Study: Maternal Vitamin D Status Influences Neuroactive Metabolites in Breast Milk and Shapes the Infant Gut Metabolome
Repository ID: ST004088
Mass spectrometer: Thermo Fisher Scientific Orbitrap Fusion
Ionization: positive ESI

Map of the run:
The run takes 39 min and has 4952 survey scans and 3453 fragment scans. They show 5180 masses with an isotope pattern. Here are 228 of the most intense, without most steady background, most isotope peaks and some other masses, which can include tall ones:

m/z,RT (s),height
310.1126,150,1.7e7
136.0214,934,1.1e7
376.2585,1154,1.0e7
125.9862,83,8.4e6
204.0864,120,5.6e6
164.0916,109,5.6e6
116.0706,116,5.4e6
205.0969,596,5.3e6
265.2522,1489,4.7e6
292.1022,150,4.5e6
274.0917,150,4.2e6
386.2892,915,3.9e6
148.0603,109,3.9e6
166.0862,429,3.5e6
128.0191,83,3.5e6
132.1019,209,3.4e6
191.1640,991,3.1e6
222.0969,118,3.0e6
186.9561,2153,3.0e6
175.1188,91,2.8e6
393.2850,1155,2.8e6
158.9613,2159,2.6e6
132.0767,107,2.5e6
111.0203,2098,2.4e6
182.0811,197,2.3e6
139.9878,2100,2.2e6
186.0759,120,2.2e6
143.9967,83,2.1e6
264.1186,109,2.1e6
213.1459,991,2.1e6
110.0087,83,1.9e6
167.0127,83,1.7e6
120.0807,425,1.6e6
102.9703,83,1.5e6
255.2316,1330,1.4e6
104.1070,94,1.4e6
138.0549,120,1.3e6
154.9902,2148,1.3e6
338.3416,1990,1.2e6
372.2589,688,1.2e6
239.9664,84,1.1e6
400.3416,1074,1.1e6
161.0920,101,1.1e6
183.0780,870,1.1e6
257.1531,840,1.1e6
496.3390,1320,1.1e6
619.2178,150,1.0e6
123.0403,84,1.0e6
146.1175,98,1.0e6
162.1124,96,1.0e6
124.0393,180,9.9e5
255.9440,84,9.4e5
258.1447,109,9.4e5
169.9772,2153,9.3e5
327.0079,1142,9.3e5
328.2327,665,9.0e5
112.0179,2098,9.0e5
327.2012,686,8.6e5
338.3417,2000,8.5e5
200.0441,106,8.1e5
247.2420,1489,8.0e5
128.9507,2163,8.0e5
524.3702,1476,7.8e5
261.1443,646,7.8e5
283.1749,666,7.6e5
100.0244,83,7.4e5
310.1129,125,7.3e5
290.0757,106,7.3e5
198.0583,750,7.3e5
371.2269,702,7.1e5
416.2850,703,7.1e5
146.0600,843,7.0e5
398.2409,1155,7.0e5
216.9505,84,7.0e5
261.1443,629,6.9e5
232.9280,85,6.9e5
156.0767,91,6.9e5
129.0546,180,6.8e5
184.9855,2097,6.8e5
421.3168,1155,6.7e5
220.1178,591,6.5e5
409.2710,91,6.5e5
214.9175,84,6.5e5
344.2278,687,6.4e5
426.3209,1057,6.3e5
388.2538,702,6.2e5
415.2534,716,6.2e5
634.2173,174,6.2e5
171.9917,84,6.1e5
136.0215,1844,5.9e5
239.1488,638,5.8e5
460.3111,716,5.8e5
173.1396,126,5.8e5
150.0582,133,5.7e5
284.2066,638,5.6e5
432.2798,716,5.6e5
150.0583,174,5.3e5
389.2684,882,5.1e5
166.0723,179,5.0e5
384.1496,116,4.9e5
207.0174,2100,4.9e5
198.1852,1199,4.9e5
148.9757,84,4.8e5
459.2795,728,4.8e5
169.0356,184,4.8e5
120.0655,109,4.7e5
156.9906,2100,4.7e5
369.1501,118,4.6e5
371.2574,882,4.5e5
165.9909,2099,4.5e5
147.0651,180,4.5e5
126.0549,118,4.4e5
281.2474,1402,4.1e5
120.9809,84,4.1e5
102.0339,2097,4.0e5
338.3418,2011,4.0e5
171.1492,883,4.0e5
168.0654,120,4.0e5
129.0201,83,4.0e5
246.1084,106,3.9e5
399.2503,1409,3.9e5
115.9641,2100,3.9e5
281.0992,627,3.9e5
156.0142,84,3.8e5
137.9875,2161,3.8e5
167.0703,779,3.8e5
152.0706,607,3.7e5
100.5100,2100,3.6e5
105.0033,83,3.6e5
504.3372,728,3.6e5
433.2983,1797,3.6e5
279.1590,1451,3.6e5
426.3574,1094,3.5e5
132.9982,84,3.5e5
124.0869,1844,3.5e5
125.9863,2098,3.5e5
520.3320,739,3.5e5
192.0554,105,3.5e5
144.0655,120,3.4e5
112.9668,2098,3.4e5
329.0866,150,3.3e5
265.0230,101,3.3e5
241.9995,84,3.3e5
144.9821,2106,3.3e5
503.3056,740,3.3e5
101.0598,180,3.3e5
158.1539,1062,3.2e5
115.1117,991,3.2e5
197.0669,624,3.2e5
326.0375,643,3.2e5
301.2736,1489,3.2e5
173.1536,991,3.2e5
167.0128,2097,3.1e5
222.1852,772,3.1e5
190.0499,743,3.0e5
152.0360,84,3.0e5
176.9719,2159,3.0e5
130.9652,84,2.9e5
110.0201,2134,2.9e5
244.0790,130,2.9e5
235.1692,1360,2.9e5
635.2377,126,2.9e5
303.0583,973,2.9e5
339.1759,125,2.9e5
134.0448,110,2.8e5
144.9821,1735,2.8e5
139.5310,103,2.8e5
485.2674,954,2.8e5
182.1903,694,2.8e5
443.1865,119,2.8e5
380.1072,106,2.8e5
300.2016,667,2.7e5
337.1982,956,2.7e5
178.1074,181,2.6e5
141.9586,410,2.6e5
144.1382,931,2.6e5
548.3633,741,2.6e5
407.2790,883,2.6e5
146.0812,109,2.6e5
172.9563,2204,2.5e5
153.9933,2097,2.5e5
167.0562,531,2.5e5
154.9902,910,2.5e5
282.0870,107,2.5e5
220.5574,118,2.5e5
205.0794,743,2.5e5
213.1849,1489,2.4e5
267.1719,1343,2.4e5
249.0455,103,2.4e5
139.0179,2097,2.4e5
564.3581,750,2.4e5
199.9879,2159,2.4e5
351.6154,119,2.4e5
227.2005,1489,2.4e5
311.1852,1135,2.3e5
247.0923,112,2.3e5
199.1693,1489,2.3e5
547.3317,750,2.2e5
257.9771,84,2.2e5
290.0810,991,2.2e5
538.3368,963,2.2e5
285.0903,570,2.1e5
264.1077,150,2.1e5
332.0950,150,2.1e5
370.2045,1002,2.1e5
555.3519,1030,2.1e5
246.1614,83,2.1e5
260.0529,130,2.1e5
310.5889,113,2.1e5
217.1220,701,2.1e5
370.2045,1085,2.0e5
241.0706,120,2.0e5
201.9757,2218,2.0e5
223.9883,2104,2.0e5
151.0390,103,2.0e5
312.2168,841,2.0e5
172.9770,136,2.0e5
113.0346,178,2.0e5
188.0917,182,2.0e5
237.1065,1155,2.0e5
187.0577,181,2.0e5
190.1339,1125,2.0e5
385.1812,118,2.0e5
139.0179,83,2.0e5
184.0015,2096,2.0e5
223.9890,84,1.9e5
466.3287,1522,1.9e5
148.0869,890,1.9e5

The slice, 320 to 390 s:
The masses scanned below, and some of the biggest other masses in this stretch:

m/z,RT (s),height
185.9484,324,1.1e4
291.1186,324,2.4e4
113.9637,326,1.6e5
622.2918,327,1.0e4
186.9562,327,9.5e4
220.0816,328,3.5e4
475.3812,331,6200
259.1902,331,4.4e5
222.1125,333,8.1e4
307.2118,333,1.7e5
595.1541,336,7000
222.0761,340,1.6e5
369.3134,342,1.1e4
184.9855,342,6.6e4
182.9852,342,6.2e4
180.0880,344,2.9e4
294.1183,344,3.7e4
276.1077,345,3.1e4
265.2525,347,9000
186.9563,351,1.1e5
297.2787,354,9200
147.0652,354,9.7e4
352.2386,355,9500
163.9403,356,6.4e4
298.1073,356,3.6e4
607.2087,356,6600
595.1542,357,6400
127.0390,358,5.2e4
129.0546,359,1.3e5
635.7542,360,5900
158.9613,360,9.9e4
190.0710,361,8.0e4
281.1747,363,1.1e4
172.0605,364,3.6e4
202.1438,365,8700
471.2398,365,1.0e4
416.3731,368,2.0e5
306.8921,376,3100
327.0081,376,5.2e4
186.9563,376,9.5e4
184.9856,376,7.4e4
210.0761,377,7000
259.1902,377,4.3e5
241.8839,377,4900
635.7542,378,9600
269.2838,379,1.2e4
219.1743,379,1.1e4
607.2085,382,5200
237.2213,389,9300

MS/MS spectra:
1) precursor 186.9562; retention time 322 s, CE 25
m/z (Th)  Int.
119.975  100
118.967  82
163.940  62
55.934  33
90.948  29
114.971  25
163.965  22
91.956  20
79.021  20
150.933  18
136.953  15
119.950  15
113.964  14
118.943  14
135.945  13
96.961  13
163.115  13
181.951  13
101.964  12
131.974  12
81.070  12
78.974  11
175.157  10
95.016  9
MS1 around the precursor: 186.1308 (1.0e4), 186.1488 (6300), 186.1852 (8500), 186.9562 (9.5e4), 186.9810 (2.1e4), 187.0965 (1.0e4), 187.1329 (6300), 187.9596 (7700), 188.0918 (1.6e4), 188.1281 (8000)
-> Reads as inorganic or metal-containing ion. (p = 0.80)

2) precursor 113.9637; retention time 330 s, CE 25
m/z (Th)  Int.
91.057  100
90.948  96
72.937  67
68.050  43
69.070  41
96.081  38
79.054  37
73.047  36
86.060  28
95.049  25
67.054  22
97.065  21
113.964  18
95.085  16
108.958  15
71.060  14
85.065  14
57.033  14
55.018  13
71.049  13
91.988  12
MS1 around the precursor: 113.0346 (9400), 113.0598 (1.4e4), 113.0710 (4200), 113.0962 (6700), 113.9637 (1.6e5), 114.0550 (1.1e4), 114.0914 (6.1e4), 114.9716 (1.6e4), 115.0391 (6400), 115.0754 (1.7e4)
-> Unknown.

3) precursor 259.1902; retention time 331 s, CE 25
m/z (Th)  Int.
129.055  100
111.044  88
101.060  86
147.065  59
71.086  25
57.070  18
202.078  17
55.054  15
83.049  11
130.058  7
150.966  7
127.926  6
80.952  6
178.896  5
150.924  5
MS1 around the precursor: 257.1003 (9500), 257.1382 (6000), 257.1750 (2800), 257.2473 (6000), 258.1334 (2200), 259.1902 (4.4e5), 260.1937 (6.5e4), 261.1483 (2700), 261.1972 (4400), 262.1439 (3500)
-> [M+H]+ of C14H26O4; probably Mono(2-ethylhexyl) adipate, CCCCC(CC)COC(=O)CCCCC(=O)O or a near isomer. (p = 0.82). Class: Fatty Acyls.
Ranked candidates for C14H26O4 [M+H]+:
  Mono(2-ethylhexyl) adipate, CCCCC(CC)COC(=O)CCCCC(=O)O, p=20%
  Diisobutyl adipate, CC(C)COC(=O)CCCCC(=O)OCC(C)C, p=4%
  something else, p=76%
Fragment ions:
  m/z 55.054 C4H7+
  m/z 57.070 C4H9+
  m/z 71.086 C5H11+ (loss of C9H16O4)
  m/z 83.049 C5H7O+ (loss of C9H20O3)
  m/z 101.060 C5H9O2+ (loss of C9H18O2)
  m/z 111.044 C6H7O2+
  m/z 129.055 C6H9O3+ (loss of C8H18O)
  m/z 147.065 C6H11O4+ (loss of C8H16)

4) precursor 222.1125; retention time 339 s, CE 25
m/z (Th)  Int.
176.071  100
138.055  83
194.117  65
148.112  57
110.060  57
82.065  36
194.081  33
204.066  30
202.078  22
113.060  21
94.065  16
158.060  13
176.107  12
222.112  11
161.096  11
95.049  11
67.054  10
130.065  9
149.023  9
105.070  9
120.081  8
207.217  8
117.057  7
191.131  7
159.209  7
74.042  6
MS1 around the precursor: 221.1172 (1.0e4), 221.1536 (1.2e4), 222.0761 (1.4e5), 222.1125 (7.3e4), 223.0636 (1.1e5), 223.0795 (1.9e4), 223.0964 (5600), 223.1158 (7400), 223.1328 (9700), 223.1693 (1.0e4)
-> Ion C12H16NO3+, likely [M+H]+ of C12H15NO3; structure open. (p = 0.75) The spectrum may be mixed.
Ranked candidates for C12H15NO3 [M+H]+:
  CCC(C)C1C(=O)OCc2ccc(C=O)n21, p=23%
  Cc1ccc(C=O)n1C1C(=O)OC(C)C1C (in silico), p=3%
  something else, p=74%
Fragment ions:
  m/z 67.054 C5H7+ (loss of C7H9NO3)
  m/z 82.065 C5H8N+ (loss of C7H8O3)
  m/z 94.065 C6H8N+ (loss of C6H8O3)
  m/z 95.049 C6H7O+ (loss of C6H9NO2)
  m/z 105.070 C8H9+ (loss of C4H7NO3)
  m/z 110.060 C6H8NO+ (loss of C6H8O2)
  m/z 113.060 C6H9O2+ (loss of C6H7NO)
  m/z 120.081 C8H10N+ (loss of C4H6O3)
  m/z 130.065 C9H8N+ (loss of C3H8O3)
  m/z 138.055 C7H8NO2+ (loss of C5H8O)
  m/z 148.112 C10H14N+ (loss of C2H2O3)
  m/z 149.023 C8H5O3+ (loss of C4H11N)
  m/z 158.060 C10H8NO+
  m/z 161.096 C11H13O+ (loss of CH3NO2)
  m/z 176.071 C10H10NO2+ (loss of C2H6O)
  m/z 176.107 C11H14NO+ (loss of CH2O2)
  m/z 194.081 C10H12NO3+ (loss of C2H4)
  m/z 194.117 C11H16NO2+ (loss of CO)
  m/z 222.112 precursor

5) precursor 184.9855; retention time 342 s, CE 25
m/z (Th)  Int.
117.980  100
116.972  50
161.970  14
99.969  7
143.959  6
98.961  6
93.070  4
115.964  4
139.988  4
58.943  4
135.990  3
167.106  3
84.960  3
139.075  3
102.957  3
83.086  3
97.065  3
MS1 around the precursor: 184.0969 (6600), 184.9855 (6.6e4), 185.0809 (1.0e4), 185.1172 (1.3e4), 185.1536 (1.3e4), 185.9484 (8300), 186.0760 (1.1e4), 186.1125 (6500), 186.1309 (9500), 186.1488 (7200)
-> Reads as inorganic or metal-containing ion. (p = 0.80)

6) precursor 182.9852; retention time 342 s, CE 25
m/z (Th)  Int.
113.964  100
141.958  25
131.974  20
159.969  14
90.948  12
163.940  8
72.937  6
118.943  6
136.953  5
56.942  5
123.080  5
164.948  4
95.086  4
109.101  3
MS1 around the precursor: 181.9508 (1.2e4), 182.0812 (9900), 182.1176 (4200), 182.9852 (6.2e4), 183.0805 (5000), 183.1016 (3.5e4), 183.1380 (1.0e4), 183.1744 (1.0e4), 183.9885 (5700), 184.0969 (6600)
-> Reads as inorganic or metal-containing ion. (p = 0.80) The spectrum may be mixed.

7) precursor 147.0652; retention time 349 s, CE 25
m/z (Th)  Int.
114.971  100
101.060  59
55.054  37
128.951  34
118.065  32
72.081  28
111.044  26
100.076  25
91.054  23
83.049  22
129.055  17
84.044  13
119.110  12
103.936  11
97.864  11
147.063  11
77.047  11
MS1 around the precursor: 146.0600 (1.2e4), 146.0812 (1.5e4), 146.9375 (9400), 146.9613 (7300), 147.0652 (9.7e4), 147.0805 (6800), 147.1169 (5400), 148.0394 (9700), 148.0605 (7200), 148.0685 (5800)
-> Composition C6H11O4+; not identified further. Some main peaks are unassigned, so the spectrum may be mixed.

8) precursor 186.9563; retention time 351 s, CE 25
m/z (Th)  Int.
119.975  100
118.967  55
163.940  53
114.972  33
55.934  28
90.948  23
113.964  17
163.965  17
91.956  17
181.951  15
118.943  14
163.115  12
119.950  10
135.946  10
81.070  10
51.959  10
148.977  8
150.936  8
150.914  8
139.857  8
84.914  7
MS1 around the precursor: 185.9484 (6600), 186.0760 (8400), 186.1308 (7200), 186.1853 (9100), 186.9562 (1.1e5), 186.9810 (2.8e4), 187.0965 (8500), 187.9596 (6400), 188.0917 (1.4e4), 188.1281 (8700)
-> Reads as inorganic or metal-containing ion. (p = 0.80)

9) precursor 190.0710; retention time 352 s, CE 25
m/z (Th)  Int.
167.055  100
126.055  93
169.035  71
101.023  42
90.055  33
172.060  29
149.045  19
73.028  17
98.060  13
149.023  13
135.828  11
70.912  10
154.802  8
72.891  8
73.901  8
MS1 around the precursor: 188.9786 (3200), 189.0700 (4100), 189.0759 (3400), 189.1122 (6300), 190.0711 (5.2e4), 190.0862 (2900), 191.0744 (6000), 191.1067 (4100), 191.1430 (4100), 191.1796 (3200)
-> Best ion formula, uncertain: C7H12NO5+. (p = 0.89).
Ranked candidates for C7H11NO5 [M+H]+:
  4-(1-carboxyethylamino)-4-oxobutanoic acid, CC(NC(=O)CCC(=O)O)C(=O)O, p=39%
  AminoDHQ, NC1CC(O)(C(=O)O)CC(=O)C1O, p=5%
  3-(1-carboxyethylamino)-2-methyl-3-oxopropanoic acid, CC(NC(=O)C(C)C(=O)O)C(=O)O, p=3%
  something else, p=53%
Fragment ions:
  m/z 73.028 C3H5O2+ (loss of C4H7NO3)
  m/z 90.055 C3H8NO2+ (loss of C4H4O3)
  m/z 98.060 C5H8NO+ (loss of C2H4O4)
  m/z 101.023 C4H5O3+ (loss of C3H7NO2)
  m/z 126.055 C6H8NO2+ (loss of CH2O2 + H2O)
  m/z 149.045 C5H9O5+ (loss of C2H3N)
  m/z 172.060 C7H10NO4+ (loss of H2O)

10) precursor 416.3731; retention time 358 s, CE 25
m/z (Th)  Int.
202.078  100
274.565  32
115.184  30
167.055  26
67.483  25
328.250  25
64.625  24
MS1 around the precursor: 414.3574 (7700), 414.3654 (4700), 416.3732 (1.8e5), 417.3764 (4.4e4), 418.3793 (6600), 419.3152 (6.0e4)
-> Best ion formula, uncertain: C24H50NO4+. Some main peaks are unassigned, so the spectrum may be mixed.

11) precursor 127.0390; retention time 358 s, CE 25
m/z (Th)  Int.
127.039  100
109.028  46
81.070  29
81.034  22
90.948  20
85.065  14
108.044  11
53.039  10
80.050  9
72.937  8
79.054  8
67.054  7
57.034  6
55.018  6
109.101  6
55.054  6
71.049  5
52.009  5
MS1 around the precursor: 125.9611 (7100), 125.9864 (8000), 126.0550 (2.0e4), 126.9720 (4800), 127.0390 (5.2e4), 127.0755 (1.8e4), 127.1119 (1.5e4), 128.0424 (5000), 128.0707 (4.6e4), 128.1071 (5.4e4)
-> Composition C6H7O3+; not identified further. The spectrum may be mixed.

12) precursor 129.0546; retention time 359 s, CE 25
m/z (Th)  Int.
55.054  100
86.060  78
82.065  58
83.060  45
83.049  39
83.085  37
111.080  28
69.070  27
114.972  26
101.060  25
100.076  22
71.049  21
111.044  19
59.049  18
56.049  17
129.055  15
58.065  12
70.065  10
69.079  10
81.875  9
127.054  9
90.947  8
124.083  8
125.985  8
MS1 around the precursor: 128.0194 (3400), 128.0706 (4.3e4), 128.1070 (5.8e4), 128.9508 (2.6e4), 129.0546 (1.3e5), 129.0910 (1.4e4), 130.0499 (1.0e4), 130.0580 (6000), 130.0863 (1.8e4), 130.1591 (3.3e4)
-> Mass differences fit H2O to 111.044, CO to 101.060, CH2O2 to 83.049, C2H2O3 to 55.054. Small ions: 111.044 C6H7O2+, 101.060 C5H9O2+, 83.060 C4H7N2+, 83.049 C5H7O+, 71.049 C4H7O+, 69.070 C5H9+, 59.049 C3H7O+, 56.049 C3H6N+, 55.054 C4H7+.

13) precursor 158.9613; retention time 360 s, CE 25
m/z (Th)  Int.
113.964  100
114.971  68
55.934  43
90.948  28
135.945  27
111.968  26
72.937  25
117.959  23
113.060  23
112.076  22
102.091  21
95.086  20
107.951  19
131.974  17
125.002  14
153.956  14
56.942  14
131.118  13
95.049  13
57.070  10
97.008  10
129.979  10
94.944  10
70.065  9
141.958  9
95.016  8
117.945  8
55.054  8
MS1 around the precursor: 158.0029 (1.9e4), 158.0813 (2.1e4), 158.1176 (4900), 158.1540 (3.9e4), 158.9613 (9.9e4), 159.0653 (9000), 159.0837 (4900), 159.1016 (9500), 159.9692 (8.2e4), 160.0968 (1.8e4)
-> Reads as salt cluster ion. (p = 0.80)

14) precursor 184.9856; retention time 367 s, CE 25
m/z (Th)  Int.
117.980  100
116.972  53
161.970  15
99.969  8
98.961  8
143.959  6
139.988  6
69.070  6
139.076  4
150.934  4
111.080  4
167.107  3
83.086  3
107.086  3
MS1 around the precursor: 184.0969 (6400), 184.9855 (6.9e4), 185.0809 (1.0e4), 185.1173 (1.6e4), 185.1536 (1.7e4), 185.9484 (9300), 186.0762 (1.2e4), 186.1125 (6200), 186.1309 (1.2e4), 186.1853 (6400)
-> Reads as inorganic or metal-containing ion. (p = 0.80)

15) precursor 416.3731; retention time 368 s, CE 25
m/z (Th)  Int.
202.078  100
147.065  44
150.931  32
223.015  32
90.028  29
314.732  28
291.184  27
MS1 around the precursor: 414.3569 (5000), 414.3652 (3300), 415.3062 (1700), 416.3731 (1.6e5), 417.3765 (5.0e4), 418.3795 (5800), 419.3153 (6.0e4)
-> Best ion formula, uncertain: C24H50NO4+. Some main peaks are unassigned, so the spectrum may be mixed.

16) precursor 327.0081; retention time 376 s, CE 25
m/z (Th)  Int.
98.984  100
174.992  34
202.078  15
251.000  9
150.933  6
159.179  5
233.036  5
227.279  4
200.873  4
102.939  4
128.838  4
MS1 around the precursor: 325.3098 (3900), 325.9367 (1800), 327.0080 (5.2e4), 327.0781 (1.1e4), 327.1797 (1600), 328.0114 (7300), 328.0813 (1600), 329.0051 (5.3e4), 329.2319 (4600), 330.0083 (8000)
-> Best ion formula, uncertain: C9H19Cl3O4P+. (p = 0.80).
Ranked candidates for C9H18Cl3O4P [M+H]+:
  Tris(2-chloropropyl) phosphate, CC(Cl)COP(=O)(OCC(C)Cl)OCC(C)Cl, p=21%
  Tris(1-chloro-2-propyl)phosphate, CC(CCl)OP(=O)(OC(C)CCl)OC(C)CCl, p=17%
  bis(1-chloropropan-2-yl) 2-chloropropyl phosphate, CC(Cl)COP(=O)(OC(C)CCl)OC(C)CCl, p=6%
  1-chloropropan-2-yl bis(2-chloropropyl) phosphate, CC(Cl)COP(=O)(OCC(C)Cl)OC(C)CCl, p=4%
  Tris(3-chloropropyl) phosphate, O=P(OCCCCl)(OCCCCl)OCCCCl, p=4%
  something else, p=48%

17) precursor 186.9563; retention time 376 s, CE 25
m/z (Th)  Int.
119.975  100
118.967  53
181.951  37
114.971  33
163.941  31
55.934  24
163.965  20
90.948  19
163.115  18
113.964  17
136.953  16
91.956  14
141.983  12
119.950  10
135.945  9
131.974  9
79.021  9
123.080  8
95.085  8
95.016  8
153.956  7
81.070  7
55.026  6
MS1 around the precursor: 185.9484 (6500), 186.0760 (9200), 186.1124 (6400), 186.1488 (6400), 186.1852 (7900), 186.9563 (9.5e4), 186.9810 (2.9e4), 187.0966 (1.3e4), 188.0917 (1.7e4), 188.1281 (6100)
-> Reads as inorganic or metal-containing ion. (p = 0.80)

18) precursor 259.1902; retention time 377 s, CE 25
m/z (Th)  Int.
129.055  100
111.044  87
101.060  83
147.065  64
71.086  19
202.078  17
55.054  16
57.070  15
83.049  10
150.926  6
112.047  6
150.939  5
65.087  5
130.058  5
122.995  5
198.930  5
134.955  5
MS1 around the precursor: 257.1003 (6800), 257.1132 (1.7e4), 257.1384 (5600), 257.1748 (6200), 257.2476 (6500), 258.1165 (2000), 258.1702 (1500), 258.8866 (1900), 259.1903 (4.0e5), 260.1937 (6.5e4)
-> [M+H]+ of C14H26O4; probably Mono(2-ethylhexyl) adipate, CCCCC(CC)COC(=O)CCCCC(=O)O or a near isomer. (p = 0.82). Class: Fatty Acyls.
Ranked candidates for C14H26O4 [M+H]+:
  Mono(2-ethylhexyl) adipate, CCCCC(CC)COC(=O)CCCCC(=O)O, p=20%
  Diisobutyl adipate, CC(C)COC(=O)CCCCC(=O)OCC(C)C, p=4%
  something else, p=76%
Fragment ions:
  m/z 55.054 C4H7+
  m/z 57.070 C4H9+
  m/z 71.086 C5H11+ (loss of C9H16O4)
  m/z 83.049 C5H7O+ (loss of C9H20O3)
  m/z 101.060 C5H9O2+ (loss of C9H18O2)
  m/z 111.044 C6H7O2+
  m/z 129.055 C6H9O3+ (loss of C8H18O)
  m/z 147.065 C6H11O4+ (loss of C8H16)

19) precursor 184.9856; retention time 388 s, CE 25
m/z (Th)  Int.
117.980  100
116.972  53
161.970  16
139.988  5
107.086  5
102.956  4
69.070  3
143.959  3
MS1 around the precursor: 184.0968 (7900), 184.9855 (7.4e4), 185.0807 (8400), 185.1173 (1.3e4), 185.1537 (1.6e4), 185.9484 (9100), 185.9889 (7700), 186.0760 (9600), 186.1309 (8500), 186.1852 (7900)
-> Reads as inorganic or metal-containing ion. (p = 0.80)

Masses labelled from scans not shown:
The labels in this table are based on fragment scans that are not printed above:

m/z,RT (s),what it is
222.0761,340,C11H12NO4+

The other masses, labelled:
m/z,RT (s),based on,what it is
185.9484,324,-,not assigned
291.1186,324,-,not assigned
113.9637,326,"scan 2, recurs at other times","not assigned (perhaps background, or a peak's tail)"
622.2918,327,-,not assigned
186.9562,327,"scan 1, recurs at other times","probably an inorganic or metal-containing ion (perhaps background, or a peak's tail)"
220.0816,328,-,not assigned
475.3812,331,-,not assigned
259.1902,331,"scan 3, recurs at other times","likely Mono(2-ethylhexyl) adipate or an isomer, C14H26O4 [M+H]+, usually a lab contaminant (perhaps background, or a peak's tail)"
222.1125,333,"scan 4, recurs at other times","probably C12H15NO3 [M+H]+ (the spectrum may be mixed) (perhaps background, or a peak's tail)"
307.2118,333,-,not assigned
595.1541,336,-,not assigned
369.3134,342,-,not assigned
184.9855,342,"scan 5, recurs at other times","probably an inorganic or metal-containing ion (perhaps background, or a peak's tail)"
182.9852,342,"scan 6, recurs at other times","probably an inorganic or metal-containing ion (perhaps background, or a peak's tail)"
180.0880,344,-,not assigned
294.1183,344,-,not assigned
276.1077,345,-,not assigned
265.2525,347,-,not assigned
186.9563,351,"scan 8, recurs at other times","probably an inorganic or metal-containing ion (perhaps background, or a peak's tail)"
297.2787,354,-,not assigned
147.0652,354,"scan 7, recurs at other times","probably C6H11O4+ (the spectrum may be mixed) (perhaps background, or a peak's tail)"
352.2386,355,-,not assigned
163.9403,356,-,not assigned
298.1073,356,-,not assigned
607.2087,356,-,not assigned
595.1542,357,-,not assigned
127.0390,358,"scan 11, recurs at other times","probably C6H7O3+ (the spectrum may be mixed) (perhaps background, or a peak's tail)"
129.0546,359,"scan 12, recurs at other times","not assigned (perhaps background, or a peak's tail)"
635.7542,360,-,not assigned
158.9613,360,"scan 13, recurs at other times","probably a salt cluster ion (perhaps background, or a peak's tail)"
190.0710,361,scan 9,tentatively C7H12NO5+
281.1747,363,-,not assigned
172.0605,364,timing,probably an in-source fragment of the molecule that gives 190.0710 (tentatively C7H12NO5+)
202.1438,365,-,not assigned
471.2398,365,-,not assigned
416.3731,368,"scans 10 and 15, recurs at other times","tentatively C24H50NO4+ (the spectrum may be mixed) (perhaps background, or a peak's tail)"
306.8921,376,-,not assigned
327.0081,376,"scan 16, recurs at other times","tentatively C9H19Cl3O4P+ (perhaps background, or a peak's tail)"
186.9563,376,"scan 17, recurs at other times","probably an inorganic or metal-containing ion (perhaps background, or a peak's tail)"
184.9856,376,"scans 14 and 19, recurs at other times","probably an inorganic or metal-containing ion (perhaps background, or a peak's tail)"
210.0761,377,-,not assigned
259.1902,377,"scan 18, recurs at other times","likely Mono(2-ethylhexyl) adipate or an isomer, C14H26O4 [M+H]+, usually a lab contaminant (perhaps background, or a peak's tail)"
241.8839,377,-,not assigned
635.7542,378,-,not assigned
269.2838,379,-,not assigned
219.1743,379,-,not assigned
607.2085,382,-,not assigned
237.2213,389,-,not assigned